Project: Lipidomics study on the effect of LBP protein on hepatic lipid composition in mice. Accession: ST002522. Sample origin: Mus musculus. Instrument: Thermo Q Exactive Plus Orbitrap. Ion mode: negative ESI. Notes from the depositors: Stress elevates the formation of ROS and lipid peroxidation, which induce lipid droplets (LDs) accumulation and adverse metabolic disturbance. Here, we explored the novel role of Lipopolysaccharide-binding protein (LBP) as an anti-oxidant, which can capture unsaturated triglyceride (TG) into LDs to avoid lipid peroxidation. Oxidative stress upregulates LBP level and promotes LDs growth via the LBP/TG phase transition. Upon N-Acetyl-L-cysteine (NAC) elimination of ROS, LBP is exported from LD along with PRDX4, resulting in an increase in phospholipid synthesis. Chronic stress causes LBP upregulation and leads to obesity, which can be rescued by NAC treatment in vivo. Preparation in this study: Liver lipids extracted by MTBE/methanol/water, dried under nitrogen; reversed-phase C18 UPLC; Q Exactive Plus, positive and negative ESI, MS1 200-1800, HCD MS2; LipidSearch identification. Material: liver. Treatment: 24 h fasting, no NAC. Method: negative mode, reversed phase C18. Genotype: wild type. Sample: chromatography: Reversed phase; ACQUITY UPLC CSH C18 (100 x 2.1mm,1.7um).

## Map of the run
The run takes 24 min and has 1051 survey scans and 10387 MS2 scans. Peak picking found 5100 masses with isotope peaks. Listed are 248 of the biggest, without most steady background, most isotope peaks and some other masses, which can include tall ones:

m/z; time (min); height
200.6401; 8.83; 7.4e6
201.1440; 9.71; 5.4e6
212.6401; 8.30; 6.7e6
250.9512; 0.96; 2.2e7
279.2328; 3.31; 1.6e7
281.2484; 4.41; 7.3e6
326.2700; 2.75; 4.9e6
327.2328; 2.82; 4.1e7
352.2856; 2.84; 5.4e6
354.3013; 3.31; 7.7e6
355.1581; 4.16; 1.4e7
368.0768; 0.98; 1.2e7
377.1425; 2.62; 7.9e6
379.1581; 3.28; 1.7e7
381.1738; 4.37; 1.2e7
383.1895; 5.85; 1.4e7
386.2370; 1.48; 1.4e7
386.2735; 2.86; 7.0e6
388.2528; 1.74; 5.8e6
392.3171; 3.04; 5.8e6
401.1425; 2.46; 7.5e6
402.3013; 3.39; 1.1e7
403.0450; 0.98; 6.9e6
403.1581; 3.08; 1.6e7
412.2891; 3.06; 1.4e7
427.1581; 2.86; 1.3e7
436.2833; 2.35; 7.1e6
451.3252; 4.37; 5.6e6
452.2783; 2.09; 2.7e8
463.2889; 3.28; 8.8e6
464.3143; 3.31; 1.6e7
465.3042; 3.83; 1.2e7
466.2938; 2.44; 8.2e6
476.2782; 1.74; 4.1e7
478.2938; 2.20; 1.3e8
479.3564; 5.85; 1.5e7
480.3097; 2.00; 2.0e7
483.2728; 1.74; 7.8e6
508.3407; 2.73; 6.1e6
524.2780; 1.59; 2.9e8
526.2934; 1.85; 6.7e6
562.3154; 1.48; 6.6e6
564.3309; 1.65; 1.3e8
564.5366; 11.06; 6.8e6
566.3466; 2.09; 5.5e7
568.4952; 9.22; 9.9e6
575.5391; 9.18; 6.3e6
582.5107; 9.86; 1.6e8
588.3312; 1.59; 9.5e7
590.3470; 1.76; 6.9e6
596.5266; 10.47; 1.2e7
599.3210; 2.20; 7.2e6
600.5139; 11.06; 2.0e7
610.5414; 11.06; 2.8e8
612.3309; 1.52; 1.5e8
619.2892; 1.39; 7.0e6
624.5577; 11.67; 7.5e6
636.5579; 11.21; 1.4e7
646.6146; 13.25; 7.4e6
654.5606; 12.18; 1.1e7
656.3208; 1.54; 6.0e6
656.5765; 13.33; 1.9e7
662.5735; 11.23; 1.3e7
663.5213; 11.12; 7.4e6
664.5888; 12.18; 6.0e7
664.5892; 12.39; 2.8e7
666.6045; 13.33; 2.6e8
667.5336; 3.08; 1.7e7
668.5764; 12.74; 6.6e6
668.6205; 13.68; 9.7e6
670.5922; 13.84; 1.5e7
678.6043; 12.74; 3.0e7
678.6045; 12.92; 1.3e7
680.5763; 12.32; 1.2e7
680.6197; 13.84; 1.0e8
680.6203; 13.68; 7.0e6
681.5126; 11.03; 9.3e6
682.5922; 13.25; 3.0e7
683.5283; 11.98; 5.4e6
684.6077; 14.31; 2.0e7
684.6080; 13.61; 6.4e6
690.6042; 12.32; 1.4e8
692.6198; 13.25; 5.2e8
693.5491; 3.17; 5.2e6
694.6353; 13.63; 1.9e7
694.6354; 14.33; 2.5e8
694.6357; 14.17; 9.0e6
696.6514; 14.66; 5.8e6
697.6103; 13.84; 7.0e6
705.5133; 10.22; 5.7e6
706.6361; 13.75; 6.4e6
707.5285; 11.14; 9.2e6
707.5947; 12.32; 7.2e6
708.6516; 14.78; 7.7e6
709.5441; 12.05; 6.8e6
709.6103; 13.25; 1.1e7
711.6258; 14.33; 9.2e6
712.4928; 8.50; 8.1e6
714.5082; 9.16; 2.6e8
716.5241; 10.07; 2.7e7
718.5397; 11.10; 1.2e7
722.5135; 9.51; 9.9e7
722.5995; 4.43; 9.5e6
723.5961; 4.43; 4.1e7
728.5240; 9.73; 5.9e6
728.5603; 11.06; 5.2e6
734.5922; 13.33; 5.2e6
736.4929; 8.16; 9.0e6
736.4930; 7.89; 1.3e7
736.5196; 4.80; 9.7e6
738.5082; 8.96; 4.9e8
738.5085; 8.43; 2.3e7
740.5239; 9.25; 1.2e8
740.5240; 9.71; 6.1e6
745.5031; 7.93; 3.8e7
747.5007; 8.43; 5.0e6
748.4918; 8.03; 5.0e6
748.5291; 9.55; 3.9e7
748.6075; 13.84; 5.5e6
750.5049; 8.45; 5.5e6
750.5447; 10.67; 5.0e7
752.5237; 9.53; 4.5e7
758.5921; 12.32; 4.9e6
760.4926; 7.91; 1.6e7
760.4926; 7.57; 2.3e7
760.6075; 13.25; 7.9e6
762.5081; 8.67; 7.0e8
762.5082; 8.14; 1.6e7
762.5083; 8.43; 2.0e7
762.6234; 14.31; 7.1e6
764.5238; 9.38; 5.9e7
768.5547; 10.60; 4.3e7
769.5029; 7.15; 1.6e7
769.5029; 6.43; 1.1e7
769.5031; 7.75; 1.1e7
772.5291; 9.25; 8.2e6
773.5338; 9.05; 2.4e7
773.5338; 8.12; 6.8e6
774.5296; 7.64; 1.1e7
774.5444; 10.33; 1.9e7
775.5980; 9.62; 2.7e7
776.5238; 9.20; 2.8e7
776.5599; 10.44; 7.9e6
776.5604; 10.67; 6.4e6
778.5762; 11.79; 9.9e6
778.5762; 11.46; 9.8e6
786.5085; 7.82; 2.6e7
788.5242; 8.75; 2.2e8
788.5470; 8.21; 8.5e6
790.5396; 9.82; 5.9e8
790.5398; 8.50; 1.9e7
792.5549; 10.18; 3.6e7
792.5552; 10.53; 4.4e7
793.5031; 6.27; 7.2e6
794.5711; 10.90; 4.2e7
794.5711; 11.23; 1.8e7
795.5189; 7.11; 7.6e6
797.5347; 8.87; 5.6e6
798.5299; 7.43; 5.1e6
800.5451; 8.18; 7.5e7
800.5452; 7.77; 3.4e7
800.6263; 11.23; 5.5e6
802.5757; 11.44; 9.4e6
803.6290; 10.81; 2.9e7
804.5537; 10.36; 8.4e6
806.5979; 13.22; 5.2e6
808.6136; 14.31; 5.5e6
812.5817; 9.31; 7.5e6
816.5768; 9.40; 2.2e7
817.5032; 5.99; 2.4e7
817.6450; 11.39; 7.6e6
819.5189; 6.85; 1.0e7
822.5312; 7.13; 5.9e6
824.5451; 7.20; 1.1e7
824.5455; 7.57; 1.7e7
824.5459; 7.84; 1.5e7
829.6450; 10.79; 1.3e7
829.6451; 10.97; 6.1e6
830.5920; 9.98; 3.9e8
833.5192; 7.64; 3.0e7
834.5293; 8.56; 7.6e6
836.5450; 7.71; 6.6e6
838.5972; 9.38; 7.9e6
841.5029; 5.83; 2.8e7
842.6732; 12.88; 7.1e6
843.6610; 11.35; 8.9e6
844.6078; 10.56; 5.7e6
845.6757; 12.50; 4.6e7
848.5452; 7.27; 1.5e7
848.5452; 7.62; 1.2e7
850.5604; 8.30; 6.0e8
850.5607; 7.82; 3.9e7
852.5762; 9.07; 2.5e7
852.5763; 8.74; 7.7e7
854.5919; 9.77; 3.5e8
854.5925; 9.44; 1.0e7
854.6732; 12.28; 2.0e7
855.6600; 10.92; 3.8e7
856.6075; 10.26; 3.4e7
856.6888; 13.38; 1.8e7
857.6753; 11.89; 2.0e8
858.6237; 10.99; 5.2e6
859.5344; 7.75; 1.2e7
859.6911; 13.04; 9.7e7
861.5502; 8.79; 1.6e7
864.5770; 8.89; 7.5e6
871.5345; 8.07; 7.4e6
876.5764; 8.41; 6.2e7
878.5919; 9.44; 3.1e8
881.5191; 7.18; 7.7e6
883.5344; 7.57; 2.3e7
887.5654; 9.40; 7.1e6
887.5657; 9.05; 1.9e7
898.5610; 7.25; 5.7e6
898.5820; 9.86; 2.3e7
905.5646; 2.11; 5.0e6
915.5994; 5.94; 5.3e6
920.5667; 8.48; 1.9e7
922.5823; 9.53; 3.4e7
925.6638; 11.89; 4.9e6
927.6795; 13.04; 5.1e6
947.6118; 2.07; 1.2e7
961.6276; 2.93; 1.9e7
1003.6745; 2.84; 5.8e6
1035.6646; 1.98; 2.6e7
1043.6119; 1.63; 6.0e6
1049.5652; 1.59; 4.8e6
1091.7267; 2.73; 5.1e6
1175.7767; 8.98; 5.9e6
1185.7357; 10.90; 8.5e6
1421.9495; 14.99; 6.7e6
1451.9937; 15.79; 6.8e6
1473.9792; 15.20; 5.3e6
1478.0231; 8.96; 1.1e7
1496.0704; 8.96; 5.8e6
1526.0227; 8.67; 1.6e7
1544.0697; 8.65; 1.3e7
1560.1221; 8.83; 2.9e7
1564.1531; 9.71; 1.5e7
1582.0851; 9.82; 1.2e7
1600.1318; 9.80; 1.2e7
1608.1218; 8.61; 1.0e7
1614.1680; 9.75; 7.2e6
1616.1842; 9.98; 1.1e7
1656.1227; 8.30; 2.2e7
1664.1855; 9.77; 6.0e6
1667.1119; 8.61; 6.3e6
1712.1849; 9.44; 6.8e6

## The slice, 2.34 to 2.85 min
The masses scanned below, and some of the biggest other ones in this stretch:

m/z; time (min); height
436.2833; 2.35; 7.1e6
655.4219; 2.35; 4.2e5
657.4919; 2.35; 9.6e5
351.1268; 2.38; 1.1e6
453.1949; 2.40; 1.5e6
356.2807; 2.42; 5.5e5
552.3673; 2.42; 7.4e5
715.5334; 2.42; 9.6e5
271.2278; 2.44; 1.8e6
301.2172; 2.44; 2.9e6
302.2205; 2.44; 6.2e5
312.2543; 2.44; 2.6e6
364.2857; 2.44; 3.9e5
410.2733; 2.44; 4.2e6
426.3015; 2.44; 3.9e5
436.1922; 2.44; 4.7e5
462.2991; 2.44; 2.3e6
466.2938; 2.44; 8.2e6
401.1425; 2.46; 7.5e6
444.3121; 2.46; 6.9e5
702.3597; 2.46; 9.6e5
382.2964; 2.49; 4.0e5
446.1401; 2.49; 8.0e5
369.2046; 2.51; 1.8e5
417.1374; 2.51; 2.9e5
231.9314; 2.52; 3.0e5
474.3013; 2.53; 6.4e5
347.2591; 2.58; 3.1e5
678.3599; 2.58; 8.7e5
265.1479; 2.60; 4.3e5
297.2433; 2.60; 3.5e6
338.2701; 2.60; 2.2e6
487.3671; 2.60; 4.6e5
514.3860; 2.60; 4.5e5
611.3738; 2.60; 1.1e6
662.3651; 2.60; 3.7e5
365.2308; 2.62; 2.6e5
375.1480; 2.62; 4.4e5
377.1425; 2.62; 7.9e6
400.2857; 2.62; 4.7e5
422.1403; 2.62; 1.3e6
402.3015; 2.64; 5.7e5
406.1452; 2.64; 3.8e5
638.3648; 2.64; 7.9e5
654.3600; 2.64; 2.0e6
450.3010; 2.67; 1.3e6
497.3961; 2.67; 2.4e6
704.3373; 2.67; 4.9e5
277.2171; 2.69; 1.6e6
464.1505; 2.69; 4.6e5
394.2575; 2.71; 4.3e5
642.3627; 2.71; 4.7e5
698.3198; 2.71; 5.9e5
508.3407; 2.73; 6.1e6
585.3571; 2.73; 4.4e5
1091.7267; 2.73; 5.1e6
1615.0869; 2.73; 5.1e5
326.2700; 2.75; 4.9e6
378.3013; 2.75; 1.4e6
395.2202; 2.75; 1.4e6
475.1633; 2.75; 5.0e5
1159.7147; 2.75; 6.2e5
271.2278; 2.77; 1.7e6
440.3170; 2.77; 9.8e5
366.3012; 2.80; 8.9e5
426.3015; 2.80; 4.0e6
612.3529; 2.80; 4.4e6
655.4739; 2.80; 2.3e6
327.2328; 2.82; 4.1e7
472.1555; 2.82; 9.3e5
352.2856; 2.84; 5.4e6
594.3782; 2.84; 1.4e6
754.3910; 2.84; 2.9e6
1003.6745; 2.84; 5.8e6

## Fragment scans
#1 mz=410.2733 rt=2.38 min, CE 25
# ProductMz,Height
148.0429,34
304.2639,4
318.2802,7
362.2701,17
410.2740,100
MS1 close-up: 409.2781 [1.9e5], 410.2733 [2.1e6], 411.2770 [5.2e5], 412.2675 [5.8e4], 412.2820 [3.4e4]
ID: Likely the lipid FA 18:2 amide of methionine (C23H41NO3S, [M-H]-).
Peaks: 410.2740: precursor; 362.2701: C22H36NO3- (CH4S lost); 318.2802: C21H36NO- (C2H4O2S lost); 304.2639: C20H34NO-; 148.0429: C5H10NO2S-

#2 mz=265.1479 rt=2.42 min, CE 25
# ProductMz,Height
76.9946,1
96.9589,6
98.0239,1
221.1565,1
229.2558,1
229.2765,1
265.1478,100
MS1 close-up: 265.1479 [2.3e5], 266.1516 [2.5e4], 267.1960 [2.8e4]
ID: Reads as inorganic or metal-containing ion. This scan alone may not settle the call.

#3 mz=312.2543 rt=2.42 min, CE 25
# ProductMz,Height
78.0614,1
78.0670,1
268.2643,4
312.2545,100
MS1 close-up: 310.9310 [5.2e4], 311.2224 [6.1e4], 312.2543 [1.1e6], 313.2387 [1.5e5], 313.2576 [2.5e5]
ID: [M-H]- of C18H35NO3; a weak lead is N-palmitoylglycine, CCCCCCCCCCCCCCCC(=O)NCC(=O)O or something close to it.
Peaks: 312.2545: precursor; 268.2643: C17H34NO- (CO2 lost)

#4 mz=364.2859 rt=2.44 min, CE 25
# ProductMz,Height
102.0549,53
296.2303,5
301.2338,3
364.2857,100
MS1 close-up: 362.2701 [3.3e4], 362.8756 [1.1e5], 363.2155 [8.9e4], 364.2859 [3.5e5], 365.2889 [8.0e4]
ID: The ion is C22H38NO3-. This ion alone may not settle the call.

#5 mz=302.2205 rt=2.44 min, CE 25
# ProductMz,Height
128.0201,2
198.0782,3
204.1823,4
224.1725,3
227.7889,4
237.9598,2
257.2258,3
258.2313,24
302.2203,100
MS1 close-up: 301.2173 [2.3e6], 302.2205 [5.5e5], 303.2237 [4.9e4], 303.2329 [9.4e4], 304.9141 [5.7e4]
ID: Losses from the precursor: CO2 to 258.2313, C6H6 to 224.1725.

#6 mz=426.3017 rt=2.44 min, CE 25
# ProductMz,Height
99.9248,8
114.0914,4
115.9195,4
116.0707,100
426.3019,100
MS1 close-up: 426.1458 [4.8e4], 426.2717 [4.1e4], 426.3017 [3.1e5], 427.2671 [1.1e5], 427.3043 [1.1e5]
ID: Tentatively the lipid FA 18:1 amide of tyrosine (C27H43NO4, [M-H-H2O]-). This ion alone may not settle the call.
Peaks: 426.3019: precursor; 116.0707: C5H10NO2-; 114.0914: C6H12NO-

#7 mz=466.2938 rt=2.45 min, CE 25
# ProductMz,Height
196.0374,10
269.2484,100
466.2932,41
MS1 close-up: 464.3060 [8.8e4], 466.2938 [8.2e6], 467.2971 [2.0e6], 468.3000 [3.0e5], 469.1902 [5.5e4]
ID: Tentatively the lipid LPE 17:0 (C22H46NO7P, [M-H]-).
Peaks: 466.2932: precursor; 269.2484: C17H33O2-; 196.0374: C5H11NO5P-

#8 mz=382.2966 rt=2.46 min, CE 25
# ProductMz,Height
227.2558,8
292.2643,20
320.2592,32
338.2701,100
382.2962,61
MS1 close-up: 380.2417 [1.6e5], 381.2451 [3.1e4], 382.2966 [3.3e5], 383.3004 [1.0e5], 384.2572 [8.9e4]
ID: Tentatively the lipid FA 18:1 amide of threonine (C22H41NO4, [M-H]-).
Peaks: 382.2962: precursor; 338.2701: C20H36NO3- (C2H4O lost); 320.2592: C20H34NO2- (C2H6O2 lost); 292.2643: C19H34NO- (C3H6O3 lost)

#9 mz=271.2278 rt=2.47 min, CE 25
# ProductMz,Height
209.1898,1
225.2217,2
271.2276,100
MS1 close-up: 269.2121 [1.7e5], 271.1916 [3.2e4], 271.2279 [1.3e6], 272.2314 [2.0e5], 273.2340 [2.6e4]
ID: Best ion formula, uncertain: C16H31O3-. This scan alone may not settle the call.
Peaks: 271.2276: precursor; 225.2217: C15H29O- (CH2O2 lost)

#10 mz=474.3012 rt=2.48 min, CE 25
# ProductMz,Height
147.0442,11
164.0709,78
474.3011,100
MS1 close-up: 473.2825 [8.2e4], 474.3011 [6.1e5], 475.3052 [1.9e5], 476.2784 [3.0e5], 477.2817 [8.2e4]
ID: Likely the lipid FA 22:6 amide of phenylalanine (C31H41NO3, [M-H]-).
Peaks: 474.3011: precursor; 164.0709: C9H10NO2-; 147.0442: C9H7O2-

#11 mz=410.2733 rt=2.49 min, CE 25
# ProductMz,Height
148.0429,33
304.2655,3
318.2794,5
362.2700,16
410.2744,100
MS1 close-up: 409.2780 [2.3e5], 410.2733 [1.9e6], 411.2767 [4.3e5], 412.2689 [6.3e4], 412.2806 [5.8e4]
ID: Likely the lipid FA 18:2 amide of methionine (C23H41NO3S, [M-H]-).
Peaks: 410.2744: precursor; 362.2700: C22H36NO3- (CH4S lost); 318.2794: C21H36NO- (C2H4O2S lost); 148.0429: C5H10NO2S-

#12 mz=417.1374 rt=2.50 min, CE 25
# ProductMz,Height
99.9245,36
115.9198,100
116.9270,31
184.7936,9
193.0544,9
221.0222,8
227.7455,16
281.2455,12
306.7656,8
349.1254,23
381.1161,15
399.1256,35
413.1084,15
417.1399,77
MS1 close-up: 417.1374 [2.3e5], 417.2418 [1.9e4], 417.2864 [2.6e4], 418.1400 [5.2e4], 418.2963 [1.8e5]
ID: Losses from the precursor: H2O to 399.1256, 2 H2O to 381.1161.

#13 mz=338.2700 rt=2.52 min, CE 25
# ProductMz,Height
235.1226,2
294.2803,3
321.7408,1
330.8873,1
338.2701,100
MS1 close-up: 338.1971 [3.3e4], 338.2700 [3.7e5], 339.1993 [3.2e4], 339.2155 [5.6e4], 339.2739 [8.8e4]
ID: Ion C20H36NO3-, likely [M-H]- of C20H37NO3; structure open.

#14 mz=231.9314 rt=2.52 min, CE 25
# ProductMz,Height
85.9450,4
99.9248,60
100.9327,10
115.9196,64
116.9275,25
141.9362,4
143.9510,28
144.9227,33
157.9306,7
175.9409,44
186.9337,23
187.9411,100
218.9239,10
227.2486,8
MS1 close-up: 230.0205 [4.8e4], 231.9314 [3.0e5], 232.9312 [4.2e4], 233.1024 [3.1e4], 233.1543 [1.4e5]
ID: Reads as inorganic or metal-containing ion.

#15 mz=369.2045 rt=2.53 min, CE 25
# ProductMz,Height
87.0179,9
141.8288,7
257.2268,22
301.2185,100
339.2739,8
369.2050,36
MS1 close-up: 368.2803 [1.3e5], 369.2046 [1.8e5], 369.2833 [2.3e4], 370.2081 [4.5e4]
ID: Best ion formula, uncertain: C21H30NaO4-. This ion alone may not settle the call.

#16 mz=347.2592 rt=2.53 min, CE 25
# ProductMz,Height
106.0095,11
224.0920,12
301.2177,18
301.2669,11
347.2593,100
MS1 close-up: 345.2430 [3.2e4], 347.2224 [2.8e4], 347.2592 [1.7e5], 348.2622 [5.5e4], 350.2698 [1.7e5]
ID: The ion is C22H35O3-.

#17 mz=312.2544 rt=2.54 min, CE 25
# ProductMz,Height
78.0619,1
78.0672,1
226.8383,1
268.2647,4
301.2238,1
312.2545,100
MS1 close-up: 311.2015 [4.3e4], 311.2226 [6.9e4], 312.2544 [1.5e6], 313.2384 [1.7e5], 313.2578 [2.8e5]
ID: [M-H]- of C18H35NO3; a weak lead is N-palmitoylglycine, CCCCCCCCCCCCCCCC(=O)NCC(=O)O or something close to it.
Peaks: 312.2545: precursor; 268.2647: C17H34NO- (CO2 lost)

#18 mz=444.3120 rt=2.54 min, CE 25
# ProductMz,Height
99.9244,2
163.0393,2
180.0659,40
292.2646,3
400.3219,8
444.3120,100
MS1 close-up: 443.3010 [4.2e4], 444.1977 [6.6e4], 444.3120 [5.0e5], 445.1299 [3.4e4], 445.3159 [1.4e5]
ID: Tentatively the lipid FA 18:1 amide of tyrosine (C27H43NO4, [M-H]-).
Peaks: 444.3120: precursor; 400.3219: C26H42NO2- (CO2 lost); 292.2646: C19H34NO-; 180.0659: C9H10NO3-; 163.0393: C9H7O3-

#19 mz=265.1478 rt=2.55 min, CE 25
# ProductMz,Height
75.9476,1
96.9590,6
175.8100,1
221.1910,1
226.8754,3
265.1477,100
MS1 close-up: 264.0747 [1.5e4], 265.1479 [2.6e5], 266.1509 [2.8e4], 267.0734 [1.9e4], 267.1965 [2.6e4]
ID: Best ion formula, uncertain: C12H25O4S-.

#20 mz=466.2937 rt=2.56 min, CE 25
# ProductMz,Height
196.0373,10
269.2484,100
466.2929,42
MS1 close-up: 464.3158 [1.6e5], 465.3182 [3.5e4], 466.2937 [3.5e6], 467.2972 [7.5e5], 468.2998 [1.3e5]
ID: Comes out with scan 18, and together they fit one molecule, C27H43NO4, as [M-H]- there and [M+Na-2H]- here. Going by this scan only: Tentatively the lipid LPE 17:0 (C22H46NO7P, [M-H]-).
Peaks: 466.2929: precursor; 269.2484: C17H33O2-; 196.0373: C5H11NO5P-

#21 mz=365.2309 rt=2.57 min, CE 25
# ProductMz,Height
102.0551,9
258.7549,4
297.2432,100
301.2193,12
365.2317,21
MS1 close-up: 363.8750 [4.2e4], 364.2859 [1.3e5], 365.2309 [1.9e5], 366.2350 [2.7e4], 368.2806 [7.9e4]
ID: Best ion formula, uncertain: C19H34NaO5-. This ion alone may not settle the call.
Peaks: 365.2317: precursor; 297.2432: C18H33O3- (CHNaO2 lost)

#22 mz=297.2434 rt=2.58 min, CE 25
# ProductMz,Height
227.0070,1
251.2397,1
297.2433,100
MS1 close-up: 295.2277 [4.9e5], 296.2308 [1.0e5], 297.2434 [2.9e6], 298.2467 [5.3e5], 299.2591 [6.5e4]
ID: Best ion formula, uncertain: C18H33O3-. This scan alone may not settle the call.

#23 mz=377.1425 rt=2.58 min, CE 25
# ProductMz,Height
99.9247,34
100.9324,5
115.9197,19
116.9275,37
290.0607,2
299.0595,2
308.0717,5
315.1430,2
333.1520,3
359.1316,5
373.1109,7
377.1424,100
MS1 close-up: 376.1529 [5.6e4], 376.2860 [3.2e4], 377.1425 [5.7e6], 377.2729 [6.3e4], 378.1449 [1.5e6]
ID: Probably not a sample metabolite as such: iron adduct ion, FeC16H32NO3Cl-.

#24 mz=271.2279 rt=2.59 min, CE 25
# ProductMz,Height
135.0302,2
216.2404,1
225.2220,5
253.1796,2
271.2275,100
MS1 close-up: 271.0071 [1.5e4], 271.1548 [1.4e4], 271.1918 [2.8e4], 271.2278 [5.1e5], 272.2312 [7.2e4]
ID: The ion is C16H31O3-.

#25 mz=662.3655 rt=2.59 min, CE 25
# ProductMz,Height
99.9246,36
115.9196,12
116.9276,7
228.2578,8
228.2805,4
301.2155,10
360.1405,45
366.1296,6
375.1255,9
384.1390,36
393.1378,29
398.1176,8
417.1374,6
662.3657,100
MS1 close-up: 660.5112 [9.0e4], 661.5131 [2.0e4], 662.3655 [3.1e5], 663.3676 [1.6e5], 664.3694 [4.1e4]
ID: Best ion formula, uncertain: C30H58NNaO11P-. This ion alone may not settle the call.

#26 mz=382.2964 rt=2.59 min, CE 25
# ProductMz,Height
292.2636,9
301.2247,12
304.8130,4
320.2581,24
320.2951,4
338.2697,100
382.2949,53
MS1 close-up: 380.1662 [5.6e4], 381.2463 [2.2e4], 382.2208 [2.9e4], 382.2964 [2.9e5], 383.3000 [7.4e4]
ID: Tentatively the lipid FA 18:1 amide of threonine (C22H41NO4, [M-H]-).
Peaks: 382.2949: precursor; 338.2697: C20H36NO3- (C2H4O lost); 320.2951: C21H38NO- (CH2O3 lost); 292.2636: C19H34NO- (C3H6O3 lost)

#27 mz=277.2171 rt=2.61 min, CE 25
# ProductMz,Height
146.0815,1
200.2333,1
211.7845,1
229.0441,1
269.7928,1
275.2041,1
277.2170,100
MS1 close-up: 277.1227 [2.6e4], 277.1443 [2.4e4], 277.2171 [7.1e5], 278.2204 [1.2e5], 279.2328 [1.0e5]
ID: Best ion formula, uncertain: C18H29O2-. This scan alone may not settle the call.

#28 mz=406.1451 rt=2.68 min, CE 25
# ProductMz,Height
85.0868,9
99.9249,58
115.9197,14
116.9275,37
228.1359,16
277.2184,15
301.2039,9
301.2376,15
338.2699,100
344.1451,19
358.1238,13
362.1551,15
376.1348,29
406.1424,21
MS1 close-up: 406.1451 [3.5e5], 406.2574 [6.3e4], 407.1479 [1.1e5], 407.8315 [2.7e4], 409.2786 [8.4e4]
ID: Losses from the precursor: CH2O to 376.1348, CO2 to 362.1551.

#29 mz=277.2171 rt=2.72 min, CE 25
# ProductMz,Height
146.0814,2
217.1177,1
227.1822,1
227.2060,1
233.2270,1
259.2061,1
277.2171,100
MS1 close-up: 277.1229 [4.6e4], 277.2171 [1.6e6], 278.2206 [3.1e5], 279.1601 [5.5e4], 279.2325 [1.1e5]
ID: Best ion formula, uncertain: C18H29O2-. This scan alone may not settle the call.

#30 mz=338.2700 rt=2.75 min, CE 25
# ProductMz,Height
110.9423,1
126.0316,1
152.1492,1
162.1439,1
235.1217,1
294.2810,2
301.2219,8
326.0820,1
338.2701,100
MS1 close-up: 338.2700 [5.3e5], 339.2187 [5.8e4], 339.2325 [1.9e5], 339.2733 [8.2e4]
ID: Best ion formula, uncertain: C20H36NO3-.

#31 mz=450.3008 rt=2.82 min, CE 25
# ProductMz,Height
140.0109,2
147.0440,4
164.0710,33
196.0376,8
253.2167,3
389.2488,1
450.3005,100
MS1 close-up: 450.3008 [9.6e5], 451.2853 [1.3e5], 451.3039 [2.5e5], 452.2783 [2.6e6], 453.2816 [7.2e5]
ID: Likely the lipid LPE O-17:1 (C22H46NO6P, [M-H]-). This scan alone may not settle the call.
Peaks: 450.3005: precursor; 253.2167: C16H29O2-; 196.0376: C5H11NO5P-; 164.0710: C9H10NO2-; 140.0109: C2H7NO4P-

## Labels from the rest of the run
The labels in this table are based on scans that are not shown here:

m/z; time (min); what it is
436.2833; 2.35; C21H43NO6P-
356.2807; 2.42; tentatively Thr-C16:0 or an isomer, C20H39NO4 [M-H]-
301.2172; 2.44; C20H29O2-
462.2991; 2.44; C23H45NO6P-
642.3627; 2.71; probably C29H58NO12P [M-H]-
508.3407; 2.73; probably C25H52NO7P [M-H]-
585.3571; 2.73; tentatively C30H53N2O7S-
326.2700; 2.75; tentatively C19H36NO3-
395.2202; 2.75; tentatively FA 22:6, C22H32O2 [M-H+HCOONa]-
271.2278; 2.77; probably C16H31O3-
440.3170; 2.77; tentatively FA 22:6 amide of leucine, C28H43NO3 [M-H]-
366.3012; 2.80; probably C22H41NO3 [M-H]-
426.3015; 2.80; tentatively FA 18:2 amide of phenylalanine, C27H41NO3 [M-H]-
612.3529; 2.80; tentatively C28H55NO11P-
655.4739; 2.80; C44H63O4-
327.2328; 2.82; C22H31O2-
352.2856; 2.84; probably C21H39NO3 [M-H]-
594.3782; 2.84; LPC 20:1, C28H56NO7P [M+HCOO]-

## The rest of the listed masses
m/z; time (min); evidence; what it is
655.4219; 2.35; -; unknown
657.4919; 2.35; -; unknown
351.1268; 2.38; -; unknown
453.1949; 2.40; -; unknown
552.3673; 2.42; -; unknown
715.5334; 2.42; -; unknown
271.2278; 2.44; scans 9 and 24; tentatively C16H31O3-
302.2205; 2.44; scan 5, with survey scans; probably an isotope peak of 301.2172
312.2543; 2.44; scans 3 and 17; tentatively N-palmitoylglycine or an isomer, C18H35NO3 [M-H]-
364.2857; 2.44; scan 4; probably C22H38NO3-
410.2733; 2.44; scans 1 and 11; likely FA 18:2 amide of methionine, C23H41NO3S [M-H]-
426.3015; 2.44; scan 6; tentatively FA 18:1 amide of tyrosine, C27H43NO4 [M-H-H2O]-
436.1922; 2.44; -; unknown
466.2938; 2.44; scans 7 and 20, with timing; tentatively LPE 17:0, C22H46NO7P [M-H]-, though it may just be [M+Na-2H]- of the molecule that gives 444.3121 (tentatively FA 18:1 amide of tyrosine)
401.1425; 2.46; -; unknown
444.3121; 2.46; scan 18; tentatively FA 18:1 amide of tyrosine, C27H43NO4 [M-H]-
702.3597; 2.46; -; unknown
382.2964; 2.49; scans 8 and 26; tentatively FA 18:1 amide of threonine, C22H41NO4 [M-H]-
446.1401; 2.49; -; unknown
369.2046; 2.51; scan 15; tentatively C21H30NaO4-
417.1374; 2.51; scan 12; unknown
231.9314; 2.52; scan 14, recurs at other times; probably an inorganic or metal-containing ion (perhaps background, or a peak's tail)
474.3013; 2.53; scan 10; likely FA 22:6 amide of phenylalanine, C31H41NO3 [M-H]-
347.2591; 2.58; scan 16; probably C22H35O3-
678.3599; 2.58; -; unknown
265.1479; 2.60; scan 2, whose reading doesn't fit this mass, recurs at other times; unknown (perhaps background, or a peak's tail)
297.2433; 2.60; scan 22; tentatively C18H33O3-
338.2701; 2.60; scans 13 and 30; probably C20H37NO3 [M-H]-
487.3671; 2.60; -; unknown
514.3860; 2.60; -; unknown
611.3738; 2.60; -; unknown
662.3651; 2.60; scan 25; tentatively C30H58NNaO11P-
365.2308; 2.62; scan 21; tentatively C19H34NaO5-
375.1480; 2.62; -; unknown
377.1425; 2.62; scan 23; probably an iron adduct ion
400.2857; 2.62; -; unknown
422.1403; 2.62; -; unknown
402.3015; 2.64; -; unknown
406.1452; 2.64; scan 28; unknown
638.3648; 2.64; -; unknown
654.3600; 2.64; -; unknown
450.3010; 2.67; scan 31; likely LPE O-17:1, C22H46NO6P [M-H]-
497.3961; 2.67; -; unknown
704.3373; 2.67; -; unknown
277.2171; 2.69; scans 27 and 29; tentatively C18H29O2-
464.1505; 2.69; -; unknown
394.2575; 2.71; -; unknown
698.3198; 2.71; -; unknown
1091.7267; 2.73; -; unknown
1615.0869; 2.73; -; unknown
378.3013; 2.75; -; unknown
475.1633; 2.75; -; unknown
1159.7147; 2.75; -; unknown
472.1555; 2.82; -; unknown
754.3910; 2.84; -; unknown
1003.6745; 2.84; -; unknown